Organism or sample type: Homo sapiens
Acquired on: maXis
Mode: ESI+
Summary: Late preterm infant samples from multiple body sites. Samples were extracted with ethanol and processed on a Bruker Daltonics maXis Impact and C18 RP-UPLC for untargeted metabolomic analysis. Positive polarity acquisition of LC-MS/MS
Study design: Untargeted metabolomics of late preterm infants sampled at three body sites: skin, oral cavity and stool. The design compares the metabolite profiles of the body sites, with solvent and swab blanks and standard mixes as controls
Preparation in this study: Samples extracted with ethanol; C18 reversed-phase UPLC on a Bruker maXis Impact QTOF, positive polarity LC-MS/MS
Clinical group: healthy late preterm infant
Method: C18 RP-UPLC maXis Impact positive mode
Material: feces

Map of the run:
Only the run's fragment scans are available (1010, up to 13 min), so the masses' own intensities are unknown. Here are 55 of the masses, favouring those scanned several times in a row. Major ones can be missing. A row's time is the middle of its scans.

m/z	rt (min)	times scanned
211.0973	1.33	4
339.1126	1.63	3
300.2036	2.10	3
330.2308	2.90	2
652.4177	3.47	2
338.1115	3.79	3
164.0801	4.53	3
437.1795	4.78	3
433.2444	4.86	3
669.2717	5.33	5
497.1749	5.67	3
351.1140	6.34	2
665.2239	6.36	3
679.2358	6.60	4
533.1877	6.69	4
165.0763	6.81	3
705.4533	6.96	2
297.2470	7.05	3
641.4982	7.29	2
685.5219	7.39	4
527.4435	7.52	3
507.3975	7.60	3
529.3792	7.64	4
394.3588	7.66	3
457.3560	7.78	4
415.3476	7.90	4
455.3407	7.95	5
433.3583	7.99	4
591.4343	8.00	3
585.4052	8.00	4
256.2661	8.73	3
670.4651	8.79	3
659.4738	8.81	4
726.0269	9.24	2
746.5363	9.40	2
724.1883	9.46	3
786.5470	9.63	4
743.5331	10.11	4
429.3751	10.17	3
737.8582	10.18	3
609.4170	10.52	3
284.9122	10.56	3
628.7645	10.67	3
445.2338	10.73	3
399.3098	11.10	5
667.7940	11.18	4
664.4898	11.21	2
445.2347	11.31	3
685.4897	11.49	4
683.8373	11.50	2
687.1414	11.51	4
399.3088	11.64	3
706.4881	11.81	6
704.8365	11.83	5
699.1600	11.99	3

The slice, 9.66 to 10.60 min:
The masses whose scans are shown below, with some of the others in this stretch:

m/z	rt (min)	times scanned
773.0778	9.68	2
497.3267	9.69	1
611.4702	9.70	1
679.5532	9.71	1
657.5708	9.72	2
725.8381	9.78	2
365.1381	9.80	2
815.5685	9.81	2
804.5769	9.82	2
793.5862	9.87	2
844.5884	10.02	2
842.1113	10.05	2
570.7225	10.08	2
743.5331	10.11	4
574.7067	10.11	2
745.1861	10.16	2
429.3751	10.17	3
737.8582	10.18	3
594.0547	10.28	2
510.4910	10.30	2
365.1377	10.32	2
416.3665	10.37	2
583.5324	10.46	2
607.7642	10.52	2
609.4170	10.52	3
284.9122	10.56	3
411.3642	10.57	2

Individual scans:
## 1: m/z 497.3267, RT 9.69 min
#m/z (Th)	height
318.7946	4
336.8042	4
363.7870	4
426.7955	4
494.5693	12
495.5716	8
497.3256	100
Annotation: The ion is C29H46NaO5+. Another ion of the same compound would help confirm this.

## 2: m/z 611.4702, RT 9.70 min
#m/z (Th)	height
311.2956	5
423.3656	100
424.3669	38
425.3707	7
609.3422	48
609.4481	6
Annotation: Ion C39H63O5+, likely [M+H]+ of C39H62O5; structure open.
Fragment ions: 423.3656 C30H47O+ loss of C9H16O4; 311.2956 C20H39O2+

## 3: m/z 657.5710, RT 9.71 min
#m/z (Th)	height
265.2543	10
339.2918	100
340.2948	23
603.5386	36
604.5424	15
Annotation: Best ion formula, uncertain: C39H77O7+.
Fragment ions: 603.5386 C39H71O4+ loss of 3 H2O; 339.2918 C21H39O3+; 265.2543 C18H33O+

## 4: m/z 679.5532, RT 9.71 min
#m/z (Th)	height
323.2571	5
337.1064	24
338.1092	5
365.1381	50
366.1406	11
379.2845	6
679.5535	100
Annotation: Best ion formula, uncertain: C39H76NaO7+. Another ion of the same compound would help confirm this.

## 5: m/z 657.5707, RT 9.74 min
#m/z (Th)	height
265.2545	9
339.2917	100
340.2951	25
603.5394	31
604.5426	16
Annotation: Best ion formula, uncertain: C39H77O7+.
Fragment ions: 603.5394 C39H71O4+ loss of 3 H2O; 339.2917 C21H39O3+; 265.2545 C18H33O+

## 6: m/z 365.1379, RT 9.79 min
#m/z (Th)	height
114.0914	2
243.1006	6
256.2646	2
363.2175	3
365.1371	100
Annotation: Best ion formula, uncertain: C20H22NaO5+. This scan alone may not settle the call.

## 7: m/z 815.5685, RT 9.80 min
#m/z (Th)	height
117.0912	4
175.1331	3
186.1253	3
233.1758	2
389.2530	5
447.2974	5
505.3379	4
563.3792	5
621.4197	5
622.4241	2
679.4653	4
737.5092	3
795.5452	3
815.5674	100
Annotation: Best ion formula, uncertain: C46H81NaO8P+. Another ion of the same compound would help confirm this.
Fragment ions: 815.5674 C46H81NaO8P+ (precursor); 737.5092 C40H75NaO8P+ loss of C6H6; 233.1758 C12H25O4+; 175.1331 C9H19O3+; 117.0912 C6H13O2+

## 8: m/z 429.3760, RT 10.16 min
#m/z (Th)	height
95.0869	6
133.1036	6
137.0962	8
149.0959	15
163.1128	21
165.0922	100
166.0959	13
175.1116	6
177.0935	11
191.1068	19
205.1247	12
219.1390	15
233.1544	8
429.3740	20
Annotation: Best ion formula, uncertain: C29H49O2+. This scan alone may not settle the call.
Fragment ions: 429.3740 C29H49O2+ (precursor); 233.1544 C15H21O2+ loss of C14H28; 219.1390 C14H19O2+; 205.1247 C13H17O2+; 191.1068 C12H15O2+; 177.0935 C11H13O2+; 175.1116 C12H15O+; 165.0922 C10H13O2+; 163.1128 C11H15O+; 149.0959 C10H13O+; 137.0962 C9H13O+; 133.1036 C10H13+; 95.0869 C7H11+
Structure candidates for C29H48O2 [M+H]+, most likely first: 0.14 Cc1c(C)c2c(c(C)c1O)CCC(C)(C=CCC(C)CCCC(C)CCCC(C)C)O2; 0.04 Cc1c(C)c2c(c(C)c1O)CCC(C)(CCCC(C)CCCC(C)CCC1CC1C)O2; 0.03 C=C(C)C(CCC(C)CCCC(C)C)CCC1(C)CCc2c(C)c(O)c(C)c(C)c2O1; 0.79 something else

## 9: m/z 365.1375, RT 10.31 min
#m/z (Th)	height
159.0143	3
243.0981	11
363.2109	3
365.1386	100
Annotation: Best ion formula, uncertain: C20H22NaO5+. This scan alone may not settle the call.
Fragment ions: 365.1386 C20H22NaO5+ (precursor); 243.0981 C13H16NaO3+ loss of C7H6O2

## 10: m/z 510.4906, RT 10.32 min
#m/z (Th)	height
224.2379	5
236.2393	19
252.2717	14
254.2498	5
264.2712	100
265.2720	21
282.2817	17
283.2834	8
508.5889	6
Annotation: A weak lead: Cer 32:1;O2, C32H63NO3, [M+H]+.
Fragment ions: 282.2817 C18H36NO+; 264.2712 C18H34N+; 254.2498 C16H32NO+; 252.2717 C17H34N+; 236.2393 C16H30N+; 224.2379 C15H30N+

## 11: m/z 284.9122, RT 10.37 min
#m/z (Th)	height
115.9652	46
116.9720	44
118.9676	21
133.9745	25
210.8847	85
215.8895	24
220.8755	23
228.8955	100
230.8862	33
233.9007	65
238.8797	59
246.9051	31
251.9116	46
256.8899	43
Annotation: Likely inorganic or metal-containing ion.

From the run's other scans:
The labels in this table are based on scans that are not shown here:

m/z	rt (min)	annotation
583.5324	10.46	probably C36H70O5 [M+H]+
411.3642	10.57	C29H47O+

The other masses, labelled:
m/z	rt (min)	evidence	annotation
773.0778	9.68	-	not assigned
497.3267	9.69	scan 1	probably C29H46NaO5+
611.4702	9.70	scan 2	probably C39H62O5 [M+H]+
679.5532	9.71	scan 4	tentatively C39H76NaO7+
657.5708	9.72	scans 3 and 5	tentatively C39H77O7+
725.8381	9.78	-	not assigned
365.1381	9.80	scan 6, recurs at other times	tentatively C20H22NaO5+ (perhaps background, or a peak's tail)
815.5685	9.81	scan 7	tentatively C46H81NaO8P+
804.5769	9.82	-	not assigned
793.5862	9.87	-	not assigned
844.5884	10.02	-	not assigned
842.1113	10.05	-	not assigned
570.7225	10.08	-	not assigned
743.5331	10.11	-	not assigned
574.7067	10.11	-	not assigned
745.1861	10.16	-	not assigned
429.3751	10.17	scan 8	tentatively C29H49O2+
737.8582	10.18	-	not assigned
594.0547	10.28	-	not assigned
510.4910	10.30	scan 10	tentatively Cer 32:1;O2, C32H63NO3 [M+H]+
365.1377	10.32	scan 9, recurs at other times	tentatively C20H22NaO5+ (perhaps background, or a peak's tail)
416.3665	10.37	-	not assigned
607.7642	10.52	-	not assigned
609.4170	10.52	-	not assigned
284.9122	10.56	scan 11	probably an inorganic or metal-containing ion